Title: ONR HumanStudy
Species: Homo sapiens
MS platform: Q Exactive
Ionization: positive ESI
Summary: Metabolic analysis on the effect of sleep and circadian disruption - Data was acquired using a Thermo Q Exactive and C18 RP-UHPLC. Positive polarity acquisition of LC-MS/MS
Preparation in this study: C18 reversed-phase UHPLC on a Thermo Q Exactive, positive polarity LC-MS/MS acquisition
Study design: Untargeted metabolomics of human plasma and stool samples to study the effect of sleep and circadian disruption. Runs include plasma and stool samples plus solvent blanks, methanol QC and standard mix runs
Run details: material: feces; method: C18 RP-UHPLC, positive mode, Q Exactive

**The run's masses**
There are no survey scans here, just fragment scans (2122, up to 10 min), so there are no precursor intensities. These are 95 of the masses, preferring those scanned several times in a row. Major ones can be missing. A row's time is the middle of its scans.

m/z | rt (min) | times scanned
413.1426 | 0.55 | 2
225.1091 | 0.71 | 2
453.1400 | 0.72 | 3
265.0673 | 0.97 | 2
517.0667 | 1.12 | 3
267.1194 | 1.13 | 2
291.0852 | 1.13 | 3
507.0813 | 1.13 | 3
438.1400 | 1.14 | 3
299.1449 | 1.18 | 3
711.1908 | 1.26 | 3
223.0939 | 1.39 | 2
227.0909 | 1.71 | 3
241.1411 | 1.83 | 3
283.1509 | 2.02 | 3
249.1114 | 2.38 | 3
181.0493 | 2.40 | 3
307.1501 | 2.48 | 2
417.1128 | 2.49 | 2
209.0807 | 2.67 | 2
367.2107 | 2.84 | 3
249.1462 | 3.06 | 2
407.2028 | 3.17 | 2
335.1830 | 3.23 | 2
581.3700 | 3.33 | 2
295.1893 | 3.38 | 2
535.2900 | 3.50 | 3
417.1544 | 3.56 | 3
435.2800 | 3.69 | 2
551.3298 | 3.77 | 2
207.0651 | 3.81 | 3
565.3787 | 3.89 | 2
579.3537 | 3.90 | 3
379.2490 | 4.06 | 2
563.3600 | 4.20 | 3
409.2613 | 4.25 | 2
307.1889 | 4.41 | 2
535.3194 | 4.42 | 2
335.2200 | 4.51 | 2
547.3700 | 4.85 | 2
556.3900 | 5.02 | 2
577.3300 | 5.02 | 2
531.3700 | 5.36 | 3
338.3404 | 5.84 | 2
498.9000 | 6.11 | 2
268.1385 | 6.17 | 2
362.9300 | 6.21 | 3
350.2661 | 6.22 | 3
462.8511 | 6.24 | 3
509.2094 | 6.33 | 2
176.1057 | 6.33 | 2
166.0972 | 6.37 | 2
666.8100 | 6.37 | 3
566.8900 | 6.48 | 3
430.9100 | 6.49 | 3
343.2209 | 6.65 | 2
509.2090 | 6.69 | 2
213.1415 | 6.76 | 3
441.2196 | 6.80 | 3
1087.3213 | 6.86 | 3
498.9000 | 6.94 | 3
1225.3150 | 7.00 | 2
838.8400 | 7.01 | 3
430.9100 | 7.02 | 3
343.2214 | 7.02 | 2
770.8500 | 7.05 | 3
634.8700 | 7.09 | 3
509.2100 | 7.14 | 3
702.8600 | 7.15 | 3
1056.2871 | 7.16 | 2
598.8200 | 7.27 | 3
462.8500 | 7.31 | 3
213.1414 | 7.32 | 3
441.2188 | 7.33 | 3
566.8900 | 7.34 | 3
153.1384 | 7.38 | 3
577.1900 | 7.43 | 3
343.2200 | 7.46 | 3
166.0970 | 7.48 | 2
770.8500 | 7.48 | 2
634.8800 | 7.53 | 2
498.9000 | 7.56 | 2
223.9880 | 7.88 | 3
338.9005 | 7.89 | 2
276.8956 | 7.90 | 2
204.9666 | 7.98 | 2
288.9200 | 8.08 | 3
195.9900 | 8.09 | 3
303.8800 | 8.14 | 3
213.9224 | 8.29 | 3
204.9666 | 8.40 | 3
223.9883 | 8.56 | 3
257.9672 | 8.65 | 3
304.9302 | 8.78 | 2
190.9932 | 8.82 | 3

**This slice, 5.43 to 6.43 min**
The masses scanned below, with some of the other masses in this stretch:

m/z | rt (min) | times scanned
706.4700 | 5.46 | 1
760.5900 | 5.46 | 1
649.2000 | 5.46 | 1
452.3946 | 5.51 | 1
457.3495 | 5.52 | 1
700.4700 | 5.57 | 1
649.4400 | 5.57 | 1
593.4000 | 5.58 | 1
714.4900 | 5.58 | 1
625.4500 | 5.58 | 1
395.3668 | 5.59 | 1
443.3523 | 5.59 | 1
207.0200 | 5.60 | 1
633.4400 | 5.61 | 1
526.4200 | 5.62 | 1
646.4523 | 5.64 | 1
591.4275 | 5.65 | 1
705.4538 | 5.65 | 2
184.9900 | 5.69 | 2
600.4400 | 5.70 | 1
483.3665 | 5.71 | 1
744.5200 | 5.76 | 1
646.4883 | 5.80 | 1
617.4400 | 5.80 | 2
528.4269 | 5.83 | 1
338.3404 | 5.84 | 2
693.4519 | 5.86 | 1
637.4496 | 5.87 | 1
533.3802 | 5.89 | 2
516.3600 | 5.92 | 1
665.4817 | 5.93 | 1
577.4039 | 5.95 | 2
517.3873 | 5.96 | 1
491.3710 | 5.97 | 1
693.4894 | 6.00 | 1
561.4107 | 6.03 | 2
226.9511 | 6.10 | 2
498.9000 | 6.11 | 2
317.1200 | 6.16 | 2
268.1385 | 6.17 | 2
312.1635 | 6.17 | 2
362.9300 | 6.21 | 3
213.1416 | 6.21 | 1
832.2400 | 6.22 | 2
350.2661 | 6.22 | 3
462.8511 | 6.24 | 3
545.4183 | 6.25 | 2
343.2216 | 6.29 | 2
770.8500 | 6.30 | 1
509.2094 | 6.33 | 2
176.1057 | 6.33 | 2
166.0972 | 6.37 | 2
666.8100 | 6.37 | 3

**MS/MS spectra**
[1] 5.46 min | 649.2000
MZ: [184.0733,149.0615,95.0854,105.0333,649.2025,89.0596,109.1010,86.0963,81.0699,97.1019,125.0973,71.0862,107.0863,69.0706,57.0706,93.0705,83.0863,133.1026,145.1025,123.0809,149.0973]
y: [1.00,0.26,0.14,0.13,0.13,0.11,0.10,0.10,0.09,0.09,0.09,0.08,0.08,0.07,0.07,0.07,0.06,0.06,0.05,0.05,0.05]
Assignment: Low-mass fragments fit 109.1010 C8H13+, 107.0863 C8H11+, 97.1019 C7H13+, 95.0854 C7H11+, 93.0705 C7H9+, 89.0596 C4H9O2+, 86.0963 C5H12N+, 83.0863 C6H11+, 81.0699 C6H9+, 71.0862 C5H11+, 69.0706 C5H9+, 57.0706 C4H9+.

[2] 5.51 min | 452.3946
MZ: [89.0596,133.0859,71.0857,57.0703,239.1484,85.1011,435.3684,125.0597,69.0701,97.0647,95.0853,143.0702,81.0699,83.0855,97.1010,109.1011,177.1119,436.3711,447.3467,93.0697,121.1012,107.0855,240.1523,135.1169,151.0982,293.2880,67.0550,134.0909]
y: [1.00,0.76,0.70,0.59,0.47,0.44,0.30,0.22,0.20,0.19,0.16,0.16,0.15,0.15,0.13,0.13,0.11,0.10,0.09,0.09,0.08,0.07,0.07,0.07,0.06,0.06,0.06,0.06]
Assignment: [M+NH4]+ of C24H50O6; a weak lead is CCCCCCCCCCCCCCOCCOCCOCCOCCOCCO or something close to it.
Peak formulas, by exact mass:
435.3684: C24H51O6+ loss of NH3
239.1484: C10H23O6+
143.0702: C7H11O3+
135.1169: C10H15+
125.0597: C7H9O2+
121.1012: C9H13+
109.1011: C8H13+
107.0855: C8H11+
97.1010: C7H13+
97.0647: C6H9O+
95.0853: C7H11+
93.0697: C7H9+
85.1011: C6H13+
83.0855: C6H11+
81.0699: C6H9+
71.0857: C5H11+
69.0701: C5H9+
67.0550: C5H7+
57.0703: C4H9+

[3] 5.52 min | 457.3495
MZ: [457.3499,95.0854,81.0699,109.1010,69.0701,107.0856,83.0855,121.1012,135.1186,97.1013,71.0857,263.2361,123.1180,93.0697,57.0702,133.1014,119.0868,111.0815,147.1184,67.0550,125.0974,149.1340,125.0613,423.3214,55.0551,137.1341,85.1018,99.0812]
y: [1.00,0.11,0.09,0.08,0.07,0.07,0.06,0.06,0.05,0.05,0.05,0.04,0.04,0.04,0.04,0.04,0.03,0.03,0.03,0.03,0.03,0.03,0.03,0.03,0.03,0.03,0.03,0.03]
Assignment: Comes out with scan 2, and the two masses fit one molecule, C24H50O6, as [M+NH4]+ there and [M+Na]+ here. Without that clue: Tentative composition C26H49O6+. Another ion of the same compound would help confirm this.
Peak formulas, by exact mass:
457.3499: C26H49O6+ precursor
263.2361: C18H31O+ loss of C8H18O5
133.1014: C10H13+
123.1180: C9H15+
121.1012: C9H13+
111.0815: C7H11O+
109.1010: C8H13+
107.0856: C8H11+
99.0812: C6H11O+
97.1013: C7H13+
95.0854: C7H11+
93.0697: C7H9+
85.1018: C6H13+
83.0855: C6H11+
81.0699: C6H9+
71.0857: C5H11+
69.0701: C5H9+
67.0550: C5H7+
57.0702: C4H9+
55.0551: C4H7+

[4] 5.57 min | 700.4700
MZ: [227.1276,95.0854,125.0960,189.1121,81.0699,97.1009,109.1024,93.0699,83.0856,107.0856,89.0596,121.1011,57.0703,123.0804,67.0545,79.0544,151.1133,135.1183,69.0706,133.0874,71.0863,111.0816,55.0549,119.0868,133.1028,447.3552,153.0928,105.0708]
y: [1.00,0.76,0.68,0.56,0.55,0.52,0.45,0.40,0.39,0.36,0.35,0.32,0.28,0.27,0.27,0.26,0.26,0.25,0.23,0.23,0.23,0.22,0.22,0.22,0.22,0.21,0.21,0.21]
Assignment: Low-mass fragments fit 121.1011 C9H13+, 111.0816 C7H11O+, 109.1024 C8H13+, 107.0856 C8H11+, 105.0708 C8H9+, 97.1009 C7H13+, 95.0854 C7H11+, 93.0699 C7H9+, 89.0596 C4H9O2+, 83.0856 C6H11+, 81.0699 C6H9+, 79.0544 C6H7+, 71.0863 C5H11+, 69.0706 C5H9+, 67.0545 C5H7+, 57.0703 C4H9+, 55.0549 C4H7+.

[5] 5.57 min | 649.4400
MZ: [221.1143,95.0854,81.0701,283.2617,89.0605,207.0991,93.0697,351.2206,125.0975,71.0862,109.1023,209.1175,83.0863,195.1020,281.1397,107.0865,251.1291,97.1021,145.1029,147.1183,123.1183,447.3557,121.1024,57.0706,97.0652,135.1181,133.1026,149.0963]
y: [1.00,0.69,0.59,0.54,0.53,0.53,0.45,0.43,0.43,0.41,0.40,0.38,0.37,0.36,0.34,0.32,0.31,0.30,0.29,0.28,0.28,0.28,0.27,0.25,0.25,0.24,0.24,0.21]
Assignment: Low-mass fragments fit 109.1023 C8H13+, 107.0865 C8H11+, 97.1021 C7H13+, 95.0854 C7H11+, 93.0697 C7H9+, 89.0605 C4H9O2+, 83.0863 C6H11+, 81.0701 C6H9+, 71.0862 C5H11+, 57.0706 C4H9+.

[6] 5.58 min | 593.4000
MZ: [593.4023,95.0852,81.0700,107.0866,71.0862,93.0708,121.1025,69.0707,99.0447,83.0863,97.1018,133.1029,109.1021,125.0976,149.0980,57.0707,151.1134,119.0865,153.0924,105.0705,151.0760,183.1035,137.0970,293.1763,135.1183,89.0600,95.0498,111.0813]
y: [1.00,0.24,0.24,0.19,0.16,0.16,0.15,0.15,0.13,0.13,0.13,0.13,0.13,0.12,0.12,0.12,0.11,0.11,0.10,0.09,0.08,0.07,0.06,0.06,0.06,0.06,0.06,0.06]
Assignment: Low-mass fragments fit 137.0970 C9H13O+, 119.0865 C9H11+, 111.0813 C7H11O+, 109.1021 C8H13+, 107.0866 C8H11+, 105.0705 C8H9+, 99.0447 C5H7O2+, 97.1018 C7H13+, 95.0852 C7H11+, 95.0498 C6H7O+, 93.0708 C7H9+, 89.0600 C4H9O2+, 83.0863 C6H11+, 81.0700 C6H9+, 71.0862 C5H11+, 69.0707 C5H9+, 57.0707 C4H9+.

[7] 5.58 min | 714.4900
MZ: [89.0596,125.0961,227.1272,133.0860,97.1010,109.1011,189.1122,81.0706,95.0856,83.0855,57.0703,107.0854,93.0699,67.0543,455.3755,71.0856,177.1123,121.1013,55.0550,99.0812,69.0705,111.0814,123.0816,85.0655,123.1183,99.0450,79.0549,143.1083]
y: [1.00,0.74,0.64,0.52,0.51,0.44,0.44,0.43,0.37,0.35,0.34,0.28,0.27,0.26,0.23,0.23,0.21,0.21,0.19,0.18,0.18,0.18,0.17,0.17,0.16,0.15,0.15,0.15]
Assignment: Low-mass fragments fit 123.0816 C8H11O+, 121.1013 C9H13+, 111.0814 C7H11O+, 109.1011 C8H13+, 107.0854 C8H11+, 99.0812 C6H11O+, 99.0450 C5H7O2+, 97.1010 C7H13+, 95.0856 C7H11+, 93.0699 C7H9+, 89.0596 C4H9O2+, 85.0655 C5H9O+, 83.0855 C6H11+, 81.0706 C6H9+, 79.0549 C6H7+, 71.0856 C5H11+, 69.0705 C5H9+, 67.0543 C5H7+, 57.0703 C4H9+, 55.0550 C4H7+.

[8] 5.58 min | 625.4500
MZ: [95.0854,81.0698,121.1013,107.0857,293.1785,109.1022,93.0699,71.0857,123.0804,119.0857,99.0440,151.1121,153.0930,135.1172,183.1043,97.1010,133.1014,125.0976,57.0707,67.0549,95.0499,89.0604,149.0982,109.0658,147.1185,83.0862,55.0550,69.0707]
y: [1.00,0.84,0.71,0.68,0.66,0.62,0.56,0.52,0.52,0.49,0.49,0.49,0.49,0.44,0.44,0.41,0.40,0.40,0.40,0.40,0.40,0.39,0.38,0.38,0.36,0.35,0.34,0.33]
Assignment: Tentative composition C32H65O11+. Another ion of the same compound would help confirm this.
Peak formulas, by exact mass:
151.1121: C10H15O+
135.1172: C10H15+
133.1014: C10H13+
123.0804: C8H11O+
121.1013: C9H13+
119.0857: C9H11+
109.1022: C8H13+
109.0658: C7H9O+
107.0857: C8H11+
99.0440: C5H7O2+
97.1010: C7H13+
95.0854: C7H11+
95.0499: C6H7O+
93.0699: C7H9+
89.0604: C4H9O2+
83.0862: C6H11+
81.0698: C6H9+
71.0857: C5H11+
69.0707: C5H9+
67.0549: C5H7+
57.0707: C4H9+
55.0550: C4H7+

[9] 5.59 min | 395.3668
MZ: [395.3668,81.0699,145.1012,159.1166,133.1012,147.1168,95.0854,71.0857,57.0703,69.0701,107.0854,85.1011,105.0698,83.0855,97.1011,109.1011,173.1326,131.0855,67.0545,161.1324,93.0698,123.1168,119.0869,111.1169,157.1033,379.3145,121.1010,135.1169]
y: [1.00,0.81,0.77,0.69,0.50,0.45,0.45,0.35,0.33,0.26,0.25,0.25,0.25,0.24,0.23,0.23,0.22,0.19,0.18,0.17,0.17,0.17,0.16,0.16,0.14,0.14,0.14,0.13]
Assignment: C29H47+; most likely C29H50O2 as [M+H-2H2O]+. No structure assigned.
Peak formulas, by exact mass:
395.3668: C29H47+ precursor
173.1326: C13H17+
161.1324: C12H17+
159.1166: C12H15+
147.1168: C11H15+
145.1012: C11H13+
135.1169: C10H15+
133.1012: C10H13+
131.0855: C10H11+
123.1168: C9H15+
121.1010: C9H13+
111.1169: C8H15+
109.1011: C8H13+
107.0854: C8H11+
105.0698: C8H9+
97.1011: C7H13+
95.0854: C7H11+
93.0698: C7H9+
85.1011: C6H13+
83.0855: C6H11+
81.0699: C6H9+
71.0857: C5H11+
69.0701: C5H9+
67.0545: C5H7+
57.0703: C4H9+

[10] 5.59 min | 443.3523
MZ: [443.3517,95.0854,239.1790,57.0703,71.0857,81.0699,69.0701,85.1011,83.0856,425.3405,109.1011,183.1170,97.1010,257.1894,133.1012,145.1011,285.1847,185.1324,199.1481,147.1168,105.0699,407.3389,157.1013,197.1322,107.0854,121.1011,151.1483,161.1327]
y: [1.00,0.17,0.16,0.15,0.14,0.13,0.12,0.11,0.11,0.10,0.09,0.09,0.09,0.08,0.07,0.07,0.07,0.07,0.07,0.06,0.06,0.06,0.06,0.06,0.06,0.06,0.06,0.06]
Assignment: C29H47O3+; most likely C29H46O3 as [M+H]+. No structure assigned. A better scan would help confirm this.
Peak formulas, by exact mass:
443.3517: C29H47O3+ precursor
425.3405: C29H45O2+ loss of H2O
285.1847: C19H25O2+ loss of C10H22O
257.1894: C18H25O+ loss of C11H22O2
239.1790: C18H23+
199.1481: C15H19+
197.1322: C15H17+
185.1324: C14H17+
183.1170: C14H15+
161.1327: C12H17+
157.1013: C12H13+
151.1483: C11H19+
147.1168: C11H15+
145.1011: C11H13+
133.1012: C10H13+
121.1011: C9H13+
109.1011: C8H13+
107.0854: C8H11+
105.0699: C8H9+
97.1010: C7H13+
95.0854: C7H11+
85.1011: C6H13+
83.0856: C6H11+
81.0699: C6H9+
71.0857: C5H11+
69.0701: C5H9+
57.0703: C4H9+
Ranked candidates for C29H46O3 [M+H]+:
C=C(C)C1CCC2(C)CCC3(C)C(CCC4C5(C)C(O)OC(=O)C(C)(C)C5CCC43C)C12: 8%
CC1(C)CCC23CCC4C5(C)CCC6C(C)(C)C(O)CCC6(C)C5CCC4(OC2=O)C3C1: 3%
other: 89%

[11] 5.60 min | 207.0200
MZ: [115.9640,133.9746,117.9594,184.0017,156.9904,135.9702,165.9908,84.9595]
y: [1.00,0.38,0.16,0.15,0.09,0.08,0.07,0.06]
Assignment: Likely inorganic or metal-containing ion. A better scan would help confirm this.

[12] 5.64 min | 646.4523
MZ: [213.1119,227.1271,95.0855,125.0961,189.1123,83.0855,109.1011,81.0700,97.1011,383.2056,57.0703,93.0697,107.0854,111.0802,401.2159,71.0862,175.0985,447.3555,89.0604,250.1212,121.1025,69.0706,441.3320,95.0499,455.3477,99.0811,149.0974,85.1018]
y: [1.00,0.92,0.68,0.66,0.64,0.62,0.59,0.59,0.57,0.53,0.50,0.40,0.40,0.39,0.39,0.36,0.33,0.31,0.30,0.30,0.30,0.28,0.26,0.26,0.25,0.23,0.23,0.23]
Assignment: Composition C34H64NO10+; not identified further.
Peak formulas, by exact mass:
401.2159: C20H33O8+
250.1212: C17H16NO+
227.1271: C12H19O4+
213.1119: C11H17O4+
189.1123: C9H17O4+
125.0961: C8H13O+
111.0802: C7H11O+
109.1011: C8H13+
107.0854: C8H11+
99.0811: C6H11O+
97.1011: C7H13+
95.0855: C7H11+
95.0499: C6H7O+
93.0697: C7H9+
85.1018: C6H13+
83.0855: C6H11+
81.0700: C6H9+
71.0862: C5H11+
69.0706: C5H9+
57.0703: C4H9+

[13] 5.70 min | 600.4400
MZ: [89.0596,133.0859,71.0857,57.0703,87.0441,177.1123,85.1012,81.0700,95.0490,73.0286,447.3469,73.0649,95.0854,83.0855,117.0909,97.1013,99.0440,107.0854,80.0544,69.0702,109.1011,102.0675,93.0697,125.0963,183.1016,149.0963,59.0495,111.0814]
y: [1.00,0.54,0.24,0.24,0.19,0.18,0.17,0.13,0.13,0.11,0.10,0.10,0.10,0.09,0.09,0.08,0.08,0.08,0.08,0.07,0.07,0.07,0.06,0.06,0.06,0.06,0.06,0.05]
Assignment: Low-mass fragments fit 109.1011 C8H13+, 107.0854 C8H11+, 97.1013 C7H13+, 95.0854 C7H11+, 93.0697 C7H9+, 89.0596 C4H9O2+, 87.0441 C4H7O2+, 85.1012 C6H13+, 83.0855 C6H11+, 81.0700 C6H9+, 73.0286 C3H5O2+, 71.0857 C5H11+, 69.0702 C5H9+, 59.0495 C3H7O+, 57.0703 C4H9+.

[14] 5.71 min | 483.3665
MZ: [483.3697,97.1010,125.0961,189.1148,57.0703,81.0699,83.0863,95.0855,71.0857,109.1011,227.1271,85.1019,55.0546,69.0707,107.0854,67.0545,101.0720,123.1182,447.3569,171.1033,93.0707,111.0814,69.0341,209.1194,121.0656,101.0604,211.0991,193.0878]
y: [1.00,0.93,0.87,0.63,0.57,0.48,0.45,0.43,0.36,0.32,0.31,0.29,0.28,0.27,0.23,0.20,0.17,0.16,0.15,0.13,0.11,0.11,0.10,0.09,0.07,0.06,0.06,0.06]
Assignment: Composition C28H51O6+; not identified further. Possibly formed in the source.
Peak formulas, by exact mass:
483.3697: C28H51O6+ precursor
227.1271: C12H19O4+
125.0961: C8H13O+
121.0656: C8H9O+
111.0814: C7H11O+
109.1011: C8H13+
107.0854: C8H11+
101.0604: C5H9O2+
97.1010: C7H13+
95.0855: C7H11+
93.0707: C7H9+
85.1019: C6H13+
83.0863: C6H11+
81.0699: C6H9+
71.0857: C5H11+
69.0707: C5H9+
69.0341: C4H5O+
67.0545: C5H7+
57.0703: C4H9+
55.0546: C4H7+

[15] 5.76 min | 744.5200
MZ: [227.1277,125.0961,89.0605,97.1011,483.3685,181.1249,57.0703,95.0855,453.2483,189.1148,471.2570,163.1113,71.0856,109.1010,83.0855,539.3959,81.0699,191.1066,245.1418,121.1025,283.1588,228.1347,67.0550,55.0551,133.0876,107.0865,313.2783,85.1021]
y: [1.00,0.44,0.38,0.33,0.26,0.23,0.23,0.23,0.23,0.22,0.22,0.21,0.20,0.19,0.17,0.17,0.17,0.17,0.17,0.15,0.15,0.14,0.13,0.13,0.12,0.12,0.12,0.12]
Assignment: Composition C40H74NO11+; not identified further.
Peak formulas, by exact mass:
539.3959: C31H55O7+
483.3685: C28H51O6+
471.2570: C24H39O9+
227.1277: C12H19O4+
191.1066: C12H15O2+
163.1113: C11H15O+
125.0961: C8H13O+
109.1010: C8H13+
107.0865: C8H11+
97.1011: C7H13+
95.0855: C7H11+
85.1021: C6H13+
83.0855: C6H11+
81.0699: C6H9+
71.0856: C5H11+
67.0550: C5H7+
57.0703: C4H9+
55.0551: C4H7+

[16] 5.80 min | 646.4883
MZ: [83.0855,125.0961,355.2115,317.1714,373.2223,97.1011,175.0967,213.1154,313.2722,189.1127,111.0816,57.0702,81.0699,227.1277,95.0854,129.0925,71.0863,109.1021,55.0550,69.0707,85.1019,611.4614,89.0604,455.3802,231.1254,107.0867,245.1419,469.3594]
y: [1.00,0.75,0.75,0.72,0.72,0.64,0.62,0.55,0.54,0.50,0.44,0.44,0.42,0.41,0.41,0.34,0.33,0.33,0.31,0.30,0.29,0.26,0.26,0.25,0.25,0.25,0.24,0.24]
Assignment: Composition C35H68NO9+; not identified further.
Peak formulas, by exact mass:
373.2223: C19H33O7+
355.2115: C19H31O6+
313.2722: C19H37O3+
227.1277: C12H19O4+
189.1127: C9H17O4+
175.0967: C8H15O4+
125.0961: C8H13O+
111.0816: C7H11O+
109.1021: C8H13+
107.0867: C8H11+
97.1011: C7H13+
95.0854: C7H11+
85.1019: C6H13+
83.0855: C6H11+
81.0699: C6H9+
71.0863: C5H11+
69.0707: C5H9+
57.0702: C4H9+
55.0550: C4H7+

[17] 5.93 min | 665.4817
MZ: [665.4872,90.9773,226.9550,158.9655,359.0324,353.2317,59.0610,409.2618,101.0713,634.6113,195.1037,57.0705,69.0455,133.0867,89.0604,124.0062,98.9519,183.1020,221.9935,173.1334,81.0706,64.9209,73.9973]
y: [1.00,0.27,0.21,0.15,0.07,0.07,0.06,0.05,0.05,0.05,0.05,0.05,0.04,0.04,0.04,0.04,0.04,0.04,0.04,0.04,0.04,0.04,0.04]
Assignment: Low-mass fragments fit 173.1334 C13H17+, 101.0713 C4H9N2O+, 89.0604 C4H9O2+, 81.0706 C6H9+, 69.0455 C3H5N2+, 59.0610 C2H7N2+, 57.0705 C4H9+.

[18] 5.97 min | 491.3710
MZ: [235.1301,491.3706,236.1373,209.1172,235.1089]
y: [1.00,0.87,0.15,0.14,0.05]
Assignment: C28H52NaO5+; most likely C28H52O5 as [M+Na]+. No structure assigned.
Peak formulas, by exact mass:
491.3706: C28H52NaO5+ precursor
235.1301: C12H20NaO3+
209.1172: C12H17O3+

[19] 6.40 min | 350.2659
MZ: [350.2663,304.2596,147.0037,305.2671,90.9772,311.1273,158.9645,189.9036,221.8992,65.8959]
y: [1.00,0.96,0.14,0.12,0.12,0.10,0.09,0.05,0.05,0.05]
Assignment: Tentative composition C21H36NO3+. A better scan would help confirm this.

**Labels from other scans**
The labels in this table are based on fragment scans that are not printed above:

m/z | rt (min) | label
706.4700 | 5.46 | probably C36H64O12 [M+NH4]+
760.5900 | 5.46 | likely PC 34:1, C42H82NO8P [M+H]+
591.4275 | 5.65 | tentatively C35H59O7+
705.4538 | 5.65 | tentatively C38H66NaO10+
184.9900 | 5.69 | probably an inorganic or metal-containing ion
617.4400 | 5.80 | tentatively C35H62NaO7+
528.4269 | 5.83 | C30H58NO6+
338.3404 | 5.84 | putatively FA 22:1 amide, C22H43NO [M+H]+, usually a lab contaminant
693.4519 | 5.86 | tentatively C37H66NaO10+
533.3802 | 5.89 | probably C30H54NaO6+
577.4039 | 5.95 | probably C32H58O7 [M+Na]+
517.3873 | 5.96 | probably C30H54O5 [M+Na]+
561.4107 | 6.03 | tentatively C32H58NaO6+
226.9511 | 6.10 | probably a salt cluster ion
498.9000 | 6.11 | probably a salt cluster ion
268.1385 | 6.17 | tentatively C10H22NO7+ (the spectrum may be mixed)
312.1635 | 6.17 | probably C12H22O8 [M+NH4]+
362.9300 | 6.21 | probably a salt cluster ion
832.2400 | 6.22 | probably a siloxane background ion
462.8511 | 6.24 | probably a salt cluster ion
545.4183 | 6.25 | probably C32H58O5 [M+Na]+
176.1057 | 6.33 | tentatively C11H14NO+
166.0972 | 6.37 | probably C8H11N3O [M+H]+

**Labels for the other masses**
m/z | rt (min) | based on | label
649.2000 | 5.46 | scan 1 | unknown
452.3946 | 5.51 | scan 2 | tentatively CCCCCCCCCCCCCCOCCOCCOCCOCCOCCO or an isomer, C24H50O6 [M+NH4]+, usually a lab contaminant
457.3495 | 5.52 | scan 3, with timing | tentatively C26H49O6+, though it may just be [M+Na]+ of the molecule that gives 452.3946 (tentatively CCCCCCCCCCCCCCOCCOCCOCCOCCOCCO or an isomer), usually a lab contaminant
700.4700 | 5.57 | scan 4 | unknown
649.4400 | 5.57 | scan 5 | unknown
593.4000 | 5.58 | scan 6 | unknown
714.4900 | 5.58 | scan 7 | unknown
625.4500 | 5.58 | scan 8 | tentatively C32H65O11+
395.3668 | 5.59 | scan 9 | probably C29H50O2 [M+H-2H2O]+
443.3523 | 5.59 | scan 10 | probably C29H46O3 [M+H]+
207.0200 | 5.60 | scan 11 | probably an inorganic or metal-containing ion
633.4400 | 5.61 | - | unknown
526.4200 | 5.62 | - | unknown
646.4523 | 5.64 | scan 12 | C34H64NO10+
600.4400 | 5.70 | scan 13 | unknown
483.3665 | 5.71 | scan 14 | probably C28H51O6+
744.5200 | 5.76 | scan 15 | C40H74NO11+
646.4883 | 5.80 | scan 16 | C35H68NO9+
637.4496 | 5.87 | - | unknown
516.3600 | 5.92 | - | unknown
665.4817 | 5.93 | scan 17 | unknown
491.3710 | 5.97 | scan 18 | probably C28H52O5 [M+Na]+
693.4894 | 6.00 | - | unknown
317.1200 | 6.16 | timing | probably [M+Na]+ of the molecule that gives 312.1635 (C12H22O8)
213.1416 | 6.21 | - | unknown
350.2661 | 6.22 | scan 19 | tentatively C21H36NO3+
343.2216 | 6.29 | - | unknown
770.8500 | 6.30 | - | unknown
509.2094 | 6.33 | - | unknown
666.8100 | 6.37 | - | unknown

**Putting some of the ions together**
- At 6.17 min, 2 masses probably come from one molecule, C12H22O8: 312.1635 [M+NH4]+ and 317.1200 [M+Na]+.